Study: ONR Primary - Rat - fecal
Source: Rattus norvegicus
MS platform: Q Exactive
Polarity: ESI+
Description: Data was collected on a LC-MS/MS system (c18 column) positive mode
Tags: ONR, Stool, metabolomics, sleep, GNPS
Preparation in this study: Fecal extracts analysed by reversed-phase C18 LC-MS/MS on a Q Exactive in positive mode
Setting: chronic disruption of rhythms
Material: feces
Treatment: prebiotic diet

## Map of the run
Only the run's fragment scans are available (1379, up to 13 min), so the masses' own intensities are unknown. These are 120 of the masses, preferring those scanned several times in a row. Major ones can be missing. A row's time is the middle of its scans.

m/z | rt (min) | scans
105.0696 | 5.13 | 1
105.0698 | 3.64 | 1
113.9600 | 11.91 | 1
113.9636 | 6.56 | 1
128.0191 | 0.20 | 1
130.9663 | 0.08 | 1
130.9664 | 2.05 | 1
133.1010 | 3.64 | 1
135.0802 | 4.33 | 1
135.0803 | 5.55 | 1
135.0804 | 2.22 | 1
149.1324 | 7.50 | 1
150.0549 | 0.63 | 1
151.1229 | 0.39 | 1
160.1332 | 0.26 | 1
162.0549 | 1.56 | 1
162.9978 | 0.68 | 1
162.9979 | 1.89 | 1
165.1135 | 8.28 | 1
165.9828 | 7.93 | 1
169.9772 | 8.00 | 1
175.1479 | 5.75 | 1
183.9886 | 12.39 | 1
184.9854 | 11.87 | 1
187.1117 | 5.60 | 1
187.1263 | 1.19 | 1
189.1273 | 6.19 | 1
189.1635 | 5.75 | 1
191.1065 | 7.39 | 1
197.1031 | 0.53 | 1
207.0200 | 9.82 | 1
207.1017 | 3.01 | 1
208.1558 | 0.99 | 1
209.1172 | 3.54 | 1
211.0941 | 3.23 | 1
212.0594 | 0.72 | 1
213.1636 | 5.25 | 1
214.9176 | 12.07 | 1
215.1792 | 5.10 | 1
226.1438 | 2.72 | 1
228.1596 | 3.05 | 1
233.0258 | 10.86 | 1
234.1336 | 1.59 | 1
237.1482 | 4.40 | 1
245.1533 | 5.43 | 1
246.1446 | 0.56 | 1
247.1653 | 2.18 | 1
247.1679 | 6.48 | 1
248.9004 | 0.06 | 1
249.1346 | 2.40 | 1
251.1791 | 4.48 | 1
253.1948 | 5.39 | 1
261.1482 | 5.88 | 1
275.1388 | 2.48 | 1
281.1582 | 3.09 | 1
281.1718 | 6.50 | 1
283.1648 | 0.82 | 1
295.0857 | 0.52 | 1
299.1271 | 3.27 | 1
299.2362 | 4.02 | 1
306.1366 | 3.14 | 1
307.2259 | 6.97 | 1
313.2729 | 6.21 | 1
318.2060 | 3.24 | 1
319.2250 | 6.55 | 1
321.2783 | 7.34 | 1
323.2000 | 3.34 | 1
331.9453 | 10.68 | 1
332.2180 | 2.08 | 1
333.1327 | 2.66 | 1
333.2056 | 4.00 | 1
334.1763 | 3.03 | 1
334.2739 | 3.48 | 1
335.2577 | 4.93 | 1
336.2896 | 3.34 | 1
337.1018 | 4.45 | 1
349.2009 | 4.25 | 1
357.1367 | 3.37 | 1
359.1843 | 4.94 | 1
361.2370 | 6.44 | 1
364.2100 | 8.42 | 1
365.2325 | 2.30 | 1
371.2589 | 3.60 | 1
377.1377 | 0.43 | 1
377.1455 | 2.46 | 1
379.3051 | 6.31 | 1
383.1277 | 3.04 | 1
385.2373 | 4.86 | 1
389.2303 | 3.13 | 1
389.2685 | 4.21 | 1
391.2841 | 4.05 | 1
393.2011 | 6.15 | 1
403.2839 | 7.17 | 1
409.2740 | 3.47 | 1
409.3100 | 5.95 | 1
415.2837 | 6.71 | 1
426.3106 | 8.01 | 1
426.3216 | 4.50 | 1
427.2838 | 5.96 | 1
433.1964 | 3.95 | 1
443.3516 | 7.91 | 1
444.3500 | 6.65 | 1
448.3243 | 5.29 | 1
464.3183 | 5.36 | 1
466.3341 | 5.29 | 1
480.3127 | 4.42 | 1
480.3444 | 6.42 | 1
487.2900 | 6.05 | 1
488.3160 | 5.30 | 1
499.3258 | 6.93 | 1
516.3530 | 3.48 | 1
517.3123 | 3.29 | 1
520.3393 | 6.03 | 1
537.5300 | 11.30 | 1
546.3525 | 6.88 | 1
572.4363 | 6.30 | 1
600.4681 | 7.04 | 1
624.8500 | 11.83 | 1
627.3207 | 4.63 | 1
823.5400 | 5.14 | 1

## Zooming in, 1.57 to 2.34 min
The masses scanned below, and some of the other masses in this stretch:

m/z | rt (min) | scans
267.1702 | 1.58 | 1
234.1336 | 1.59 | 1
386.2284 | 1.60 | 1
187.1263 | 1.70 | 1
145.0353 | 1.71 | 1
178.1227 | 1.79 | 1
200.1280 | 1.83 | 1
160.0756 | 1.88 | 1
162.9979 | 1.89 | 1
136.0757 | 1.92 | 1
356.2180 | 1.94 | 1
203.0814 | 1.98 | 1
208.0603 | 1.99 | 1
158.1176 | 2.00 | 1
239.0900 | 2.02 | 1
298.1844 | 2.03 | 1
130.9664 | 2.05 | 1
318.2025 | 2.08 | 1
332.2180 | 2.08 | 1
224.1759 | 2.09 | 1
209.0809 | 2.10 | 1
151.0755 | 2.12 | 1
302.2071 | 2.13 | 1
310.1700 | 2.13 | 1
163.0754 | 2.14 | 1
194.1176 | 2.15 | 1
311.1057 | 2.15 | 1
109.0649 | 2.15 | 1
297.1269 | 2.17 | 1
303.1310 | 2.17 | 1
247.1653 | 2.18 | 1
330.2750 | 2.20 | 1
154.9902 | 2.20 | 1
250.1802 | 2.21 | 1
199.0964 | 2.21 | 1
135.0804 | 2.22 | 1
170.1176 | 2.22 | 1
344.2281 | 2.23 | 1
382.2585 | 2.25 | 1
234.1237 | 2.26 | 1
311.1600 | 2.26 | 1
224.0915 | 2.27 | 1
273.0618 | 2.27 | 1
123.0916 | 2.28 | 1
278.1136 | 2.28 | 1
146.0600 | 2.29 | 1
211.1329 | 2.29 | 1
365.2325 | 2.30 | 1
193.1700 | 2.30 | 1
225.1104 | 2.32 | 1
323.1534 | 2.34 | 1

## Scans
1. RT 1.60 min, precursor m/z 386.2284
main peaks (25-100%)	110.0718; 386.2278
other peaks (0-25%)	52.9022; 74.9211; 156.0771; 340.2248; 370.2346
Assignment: Best ion formula, uncertain: C18H32N3O6+. Confidence 0.62. Likely class: Carboxylic acids and derivatives.
Peak assignments: 110.0718 C5H8N3+ | 156.0771 C6H10N3O2+ | 340.2248 C17H30N3O4+ (loss of CH2O2) | 386.2278 C18H32N3O6+ (precursor)

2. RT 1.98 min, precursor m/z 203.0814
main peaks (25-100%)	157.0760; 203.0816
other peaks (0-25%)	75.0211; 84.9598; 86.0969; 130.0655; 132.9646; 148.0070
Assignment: Ion formula C11H11N2O2+; adduct and structure open. Confidence 1.00.
Peak assignments: 130.0655 C9H8N+ (loss of C2H3NO2) | 157.0760 C10H9N2+ (loss of CH2O2) | 203.0816 C11H11N2O2+ (precursor)
Possible structures for C11H10N2O2 [M+H]+ (probability): Imino-tryptophan, N=C(Cc1c[nH]c2ccccc12)C(=O)O (0.11) | not listed (0.89)

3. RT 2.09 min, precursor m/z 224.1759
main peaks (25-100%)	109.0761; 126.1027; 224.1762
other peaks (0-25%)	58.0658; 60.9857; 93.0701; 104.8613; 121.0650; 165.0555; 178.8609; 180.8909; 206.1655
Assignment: Ion C12H22N3O+, likely [M+H]+ of C12H21N3O; structure open. Confidence 0.99.
Peak assignments: 109.0761 C6H9N2+ (loss of C6H13NO) | 126.1027 C6H12N3+ (loss of C6H10O) | 206.1655 C12H20N3+ (loss of H2O) | 224.1762 C12H22N3O+ (precursor)

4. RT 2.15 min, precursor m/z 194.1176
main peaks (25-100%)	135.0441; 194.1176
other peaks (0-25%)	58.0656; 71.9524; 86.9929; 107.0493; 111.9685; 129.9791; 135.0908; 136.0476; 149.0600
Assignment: Tentatively (4-carboxyphenyl)methyl-trimethylazanium, C[N+](C)(C)Cc1ccc(C(=O)O)cc1 or a related isomer (C11H16NO2, [M]+). Confidence 0.52.
Peak assignments: 58.0656 C3H8N+ (loss of C8H8O2) | 135.0441 C8H7O2+ (loss of C3H9N) | 194.1176 C11H16NO2+ (precursor)
Possible structures for C11H16NO2 [M]+ (probability): (4-carboxyphenyl)methyl-trimethylazanium, C[N+](C)(C)Cc1ccc(C(=O)O)cc1 (0.48) | (3-carboxyphenyl)methyl-trimethylazanium, C[N+](C)(C)Cc1cccc(C(=O)O)c1 (0.06) | not listed (0.46)

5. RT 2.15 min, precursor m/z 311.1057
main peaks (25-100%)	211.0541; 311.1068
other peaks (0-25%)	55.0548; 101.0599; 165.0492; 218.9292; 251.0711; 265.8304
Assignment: Precursor loses C6H10O4 to 165.0492. Low-mass fragments fit 101.0599 C5H9O2+, 55.0548 C4H7+. Candidate ion formulas, none certain: C22H15O2+ 0.23; C14H19N2O4S+ 0.22. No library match.

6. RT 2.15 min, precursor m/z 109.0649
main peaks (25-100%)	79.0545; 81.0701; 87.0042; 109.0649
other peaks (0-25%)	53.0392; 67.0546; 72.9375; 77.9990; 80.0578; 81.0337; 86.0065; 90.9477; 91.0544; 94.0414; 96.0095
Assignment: Ion formula C7H9O+; adduct and structure open. Confidence 1.00.
Peak assignments: 53.0392 C4H5+ (loss of C3H4O) | 67.0546 C5H7+ (loss of C2H2O) | 79.0545 C6H7+ (loss of CH2O) | 81.0337 C5H5O+ (loss of C2H4) | 81.0701 C6H9+ (loss of CO) | 109.0649 C7H9O+ (precursor)

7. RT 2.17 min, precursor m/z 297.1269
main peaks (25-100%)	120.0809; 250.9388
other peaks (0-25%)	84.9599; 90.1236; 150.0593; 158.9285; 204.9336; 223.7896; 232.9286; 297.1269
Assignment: [M+H]+ of C14H20N2O3S; probably H-Phe-Met-OH, CSCCC(NC(=O)C(N)Cc1ccccc1)C(=O)O or a near isomer. Confidence 0.74. Likely class: Carboxylic acids and derivatives.
Peak assignments: 120.0809 C8H10N+ (loss of C6H11NO3S) | 150.0593 C5H12NO2S+ (loss of C9H9NO) | 297.1269 C14H21N2O3S+ (precursor)

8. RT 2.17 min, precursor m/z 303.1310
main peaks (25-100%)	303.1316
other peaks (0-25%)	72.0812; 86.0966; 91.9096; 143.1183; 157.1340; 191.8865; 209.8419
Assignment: [M+Na]+ of C14H20N2O4; probably Tyrosyl-Valine, CC(C)C(NC(=O)C(N)Cc1ccc(O)cc1)C(=O)O or a near isomer. Confidence 0.89. Likely class: Carboxylic acids and derivatives. This ion alone may not settle the call.
Peak assignments: 72.0812 C4H10N+ | 86.0966 C5H12N+ | 143.1183 C7H15N2O+ (loss of C7H5NaO3) | 157.1340 C8H17N2O+ (loss of C6H3NaO3) | 303.1316 C14H20N2NaO4+ (precursor)

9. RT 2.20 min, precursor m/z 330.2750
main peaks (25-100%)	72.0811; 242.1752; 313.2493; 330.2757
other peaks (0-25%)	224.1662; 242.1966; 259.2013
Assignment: Ion C17H36N3O3+, likely [M+H]+ of C17H35N3O3; structure open. Confidence 0.95.
Peak assignments: 72.0811 C4H10N+ | 242.1752 C13H24NO3+ (loss of C4H12N2) | 259.2013 C13H27N2O3+ (loss of C4H9N) | 313.2493 C17H33N2O3+ (loss of NH3) | 330.2757 C17H36N3O3+ (precursor)
Possible structures for C17H35N3O3 [M+H]+ (probability): NCCCCNCCCNC(=O)CCCCCCCCC(=O)O (in silico) (0.14) | NCCCNCCCCNC(=O)CCCCCCCCC(=O)O (in silico) (0.07) | not listed (0.79)

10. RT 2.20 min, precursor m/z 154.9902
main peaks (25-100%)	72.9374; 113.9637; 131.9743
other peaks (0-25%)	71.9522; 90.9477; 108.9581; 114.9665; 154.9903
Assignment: Reads as inorganic or metal-containing ion. Confidence 0.80.

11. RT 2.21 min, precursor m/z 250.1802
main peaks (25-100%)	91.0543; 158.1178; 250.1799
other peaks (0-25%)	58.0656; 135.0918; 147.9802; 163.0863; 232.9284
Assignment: Ion C15H24NO2+, likely [M]+ of C15H24NO2; structure open. Confidence 0.90. Likely class: Benzene and substituted derivatives.
Peak assignments: 58.0656 C3H8N+ (loss of C12H16O2) | 91.0543 C7H7+ (loss of C8H17NO2) | 158.1178 C8H16NO2+ (loss of C7H8) | 250.1799 C15H24NO2+ (precursor)
Possible structures for C15H24NO2 [M]+ (probability): C[N+](C)(CCCCCC(=O)O)Cc1ccccc1 (in silico) (0.23) | not listed (0.77)

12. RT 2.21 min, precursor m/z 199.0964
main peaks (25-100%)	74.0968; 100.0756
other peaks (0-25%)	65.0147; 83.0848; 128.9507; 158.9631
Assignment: Best ion formula, uncertain: C10H15O4+. The call may need more than this one scan. Much of the strong signal is not assigned to this ion.

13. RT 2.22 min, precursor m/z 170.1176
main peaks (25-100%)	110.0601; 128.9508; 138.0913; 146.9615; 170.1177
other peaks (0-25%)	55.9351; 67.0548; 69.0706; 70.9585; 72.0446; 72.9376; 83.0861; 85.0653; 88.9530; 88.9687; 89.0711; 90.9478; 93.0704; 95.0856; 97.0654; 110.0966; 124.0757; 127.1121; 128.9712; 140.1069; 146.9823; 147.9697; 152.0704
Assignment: Ion C9H16NO2+, likely [M+H]+ of C9H15NO2; structure open.

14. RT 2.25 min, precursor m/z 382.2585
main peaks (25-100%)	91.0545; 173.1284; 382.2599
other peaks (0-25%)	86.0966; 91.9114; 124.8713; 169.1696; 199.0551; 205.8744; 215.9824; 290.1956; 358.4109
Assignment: Best ion formula, uncertain: C21H36NO5+. This scan alone may not settle the call.

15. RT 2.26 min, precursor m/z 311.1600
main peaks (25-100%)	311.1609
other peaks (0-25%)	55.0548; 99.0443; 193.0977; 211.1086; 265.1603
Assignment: Ion C15H23N2O5+, likely [M+H]+ of C15H22N2O5; structure open. Confidence 0.89.
Peak assignments: 55.0548 C4H7+ | 99.0443 C5H7O2+ | 193.0977 C10H13N2O2+ (loss of C5H10O3) | 211.1086 C10H15N2O3+ (loss of C5H8O2) | 311.1609 C15H23N2O5+ (precursor)

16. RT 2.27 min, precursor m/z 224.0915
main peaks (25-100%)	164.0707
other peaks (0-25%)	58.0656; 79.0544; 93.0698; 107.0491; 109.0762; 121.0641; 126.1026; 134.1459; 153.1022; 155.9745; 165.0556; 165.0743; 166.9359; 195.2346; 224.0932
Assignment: Ion formula C11H14NO4+; adduct and structure open. Confidence 1.00.
Peak assignments: 93.0698 C7H9+ (loss of C4H5NO4) | 164.0707 C9H10NO2+ (loss of C2H4O2) | 224.0932 C11H14NO4+ (precursor)

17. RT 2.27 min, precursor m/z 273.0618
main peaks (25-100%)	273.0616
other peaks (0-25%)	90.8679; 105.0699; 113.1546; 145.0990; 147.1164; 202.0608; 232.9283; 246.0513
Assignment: Best ion formula, uncertain: C12H9N4O4+. This scan alone may not settle the call. Confidence 0.73.
Peak assignments: 202.0608 C10H8N3O2+ (loss of C2HNO2) | 246.0513 C11H8N3O4+ (loss of HCN) | 273.0616 C12H9N4O4+ (precursor)
Possible structures for C12H8N4O4 [M+H]+ (probability): 5-methyl-[1,3]benzodioxolo[5,6-g]pteridine-7,9-dione, Cn1c2nc(=O)[nH]c(=O)c-2nc2cc3c(cc21)OCO3 (0.10) | not listed (0.90)

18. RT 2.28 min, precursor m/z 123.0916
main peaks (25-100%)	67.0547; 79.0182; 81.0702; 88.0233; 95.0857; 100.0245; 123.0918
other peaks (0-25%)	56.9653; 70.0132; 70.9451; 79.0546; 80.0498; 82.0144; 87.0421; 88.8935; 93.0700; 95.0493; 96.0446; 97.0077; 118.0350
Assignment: Best ion formula, uncertain: C7H11N2+. This scan alone may not settle the call.

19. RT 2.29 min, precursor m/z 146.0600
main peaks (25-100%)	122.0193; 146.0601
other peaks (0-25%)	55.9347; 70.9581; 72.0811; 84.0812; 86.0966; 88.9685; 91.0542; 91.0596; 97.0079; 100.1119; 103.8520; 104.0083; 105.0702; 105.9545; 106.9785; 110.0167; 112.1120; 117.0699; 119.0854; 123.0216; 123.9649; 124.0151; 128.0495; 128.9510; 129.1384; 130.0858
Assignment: Best ion formula, uncertain: C9H8NO+.

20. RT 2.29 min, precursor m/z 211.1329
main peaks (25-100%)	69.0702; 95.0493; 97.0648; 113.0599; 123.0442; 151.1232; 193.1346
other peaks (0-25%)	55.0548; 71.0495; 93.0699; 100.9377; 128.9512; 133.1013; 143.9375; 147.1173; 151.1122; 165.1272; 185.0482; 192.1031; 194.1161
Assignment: Ion formula C12H19O3+; adduct and structure open. This scan alone may not settle the call. Confidence 0.98.
Peak assignments: 55.0548 C4H7+ (loss of C8H12O3) | 69.0702 C5H9+ (loss of C7H10O3) | 71.0495 C4H7O+ (loss of C8H12O2) | 93.0699 C7H9+ (loss of C5H10O3) | 95.0493 C6H7O+ (loss of C6H12O2) | 97.0648 C6H9O+ (loss of C6H10O2) | 113.0599 C6H9O2+ (loss of C6H10O) | 123.0442 C7H7O2+ (loss of C5H12O) | 133.1013 C10H13+ (loss of C2H6O3) | 147.1173 C11H15+ (loss of CH2O2 + H2O) | 151.1122 C10H15O+ (loss of C2H4O2) | 165.1272 C11H17O+ (loss of CH2O2)

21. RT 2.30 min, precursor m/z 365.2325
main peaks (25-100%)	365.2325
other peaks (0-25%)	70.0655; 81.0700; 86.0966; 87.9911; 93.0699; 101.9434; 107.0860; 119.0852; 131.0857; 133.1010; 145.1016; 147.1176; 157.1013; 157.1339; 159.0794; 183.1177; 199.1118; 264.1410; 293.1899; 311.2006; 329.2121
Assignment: Precursor loses 2 H2O to 329.2121, 3 H2O to 311.2006. Low-mass fragments fit 157.1339 C8H17N2O+, 157.1013 C12H13+, 145.1016 C11H13+, 133.1010 C10H13+, 131.0857 C10H11+, 119.0852 C9H11+, 107.0860 C8H11+, 93.0699 C7H9+, 86.0966 C5H12N+, 81.0700 C6H9+, 70.0655 C4H8N+. No formula scored well. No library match.

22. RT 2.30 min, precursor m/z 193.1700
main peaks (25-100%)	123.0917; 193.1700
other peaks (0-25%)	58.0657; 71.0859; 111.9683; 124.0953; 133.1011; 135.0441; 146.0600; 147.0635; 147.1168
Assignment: Best ion formula, uncertain: C12H21N2+. Confidence 0.88.
Peak assignments: 58.0657 C3H8N+ (loss of C9H13N) | 71.0859 C5H11+ (loss of C7H10N2) | 123.0917 C7H11N2+ (loss of C5H10) | 133.1011 C10H13+ (loss of C2H8N2) | 193.1700 C12H21N2+ (precursor)

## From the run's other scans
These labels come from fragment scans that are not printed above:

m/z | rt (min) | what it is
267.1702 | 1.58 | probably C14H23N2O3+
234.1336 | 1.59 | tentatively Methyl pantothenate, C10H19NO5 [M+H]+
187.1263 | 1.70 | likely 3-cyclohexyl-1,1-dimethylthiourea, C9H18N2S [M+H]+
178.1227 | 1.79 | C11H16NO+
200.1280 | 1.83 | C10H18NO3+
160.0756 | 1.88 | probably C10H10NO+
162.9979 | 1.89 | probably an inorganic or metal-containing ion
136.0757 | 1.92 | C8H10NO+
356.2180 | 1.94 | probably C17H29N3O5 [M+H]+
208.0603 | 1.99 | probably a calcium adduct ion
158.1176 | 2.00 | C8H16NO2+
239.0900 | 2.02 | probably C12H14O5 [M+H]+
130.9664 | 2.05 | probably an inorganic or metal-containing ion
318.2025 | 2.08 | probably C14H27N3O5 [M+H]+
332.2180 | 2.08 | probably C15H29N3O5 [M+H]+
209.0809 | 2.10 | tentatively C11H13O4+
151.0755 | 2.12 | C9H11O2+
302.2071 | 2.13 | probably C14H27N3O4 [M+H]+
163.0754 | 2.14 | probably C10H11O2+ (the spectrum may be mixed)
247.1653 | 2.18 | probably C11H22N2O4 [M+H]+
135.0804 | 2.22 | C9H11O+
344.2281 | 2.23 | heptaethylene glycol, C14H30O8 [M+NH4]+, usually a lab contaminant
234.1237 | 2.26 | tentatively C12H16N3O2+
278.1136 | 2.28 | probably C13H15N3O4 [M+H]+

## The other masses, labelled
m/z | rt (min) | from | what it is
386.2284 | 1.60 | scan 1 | tentatively C18H32N3O6+
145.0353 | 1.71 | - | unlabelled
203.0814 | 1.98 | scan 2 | C11H11N2O2+
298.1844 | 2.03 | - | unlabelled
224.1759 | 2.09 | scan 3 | probably C12H21N3O [M+H]+
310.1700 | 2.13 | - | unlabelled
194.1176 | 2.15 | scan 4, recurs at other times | tentatively (4-carboxyphenyl)methyl-trimethylazanium or an isomer, C11H16NO2 [M]+, usually a lab contaminant (perhaps background, or a peak's tail)
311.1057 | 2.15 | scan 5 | unlabelled
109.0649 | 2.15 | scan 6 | C7H9O+
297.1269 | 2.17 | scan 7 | likely H-Phe-Met-OH or an isomer, C14H20N2O3S [M+H]+
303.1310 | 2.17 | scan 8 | likely Tyrosyl-Valine or an isomer, C14H20N2O4 [M+Na]+
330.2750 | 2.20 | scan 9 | probably C17H35N3O3 [M+H]+
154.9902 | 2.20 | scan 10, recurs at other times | probably an inorganic or metal-containing ion (perhaps background, or a peak's tail)
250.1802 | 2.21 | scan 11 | probably C15H24NO2 [M]+
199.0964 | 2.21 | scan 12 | tentatively C10H15O4+ (the spectrum may be mixed)
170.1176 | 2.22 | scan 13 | probably C9H15NO2 [M+H]+
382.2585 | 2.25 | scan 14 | tentatively C21H36NO5+
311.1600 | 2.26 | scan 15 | probably C15H22N2O5 [M+H]+
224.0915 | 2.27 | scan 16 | C11H14NO4+
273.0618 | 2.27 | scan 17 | tentatively C12H9N4O4+
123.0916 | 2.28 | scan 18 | tentatively C7H11N2+
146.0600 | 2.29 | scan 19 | tentatively C9H8NO+
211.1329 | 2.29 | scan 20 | probably C12H19O3+
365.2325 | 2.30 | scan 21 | unlabelled
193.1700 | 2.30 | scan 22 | tentatively C12H21N2+
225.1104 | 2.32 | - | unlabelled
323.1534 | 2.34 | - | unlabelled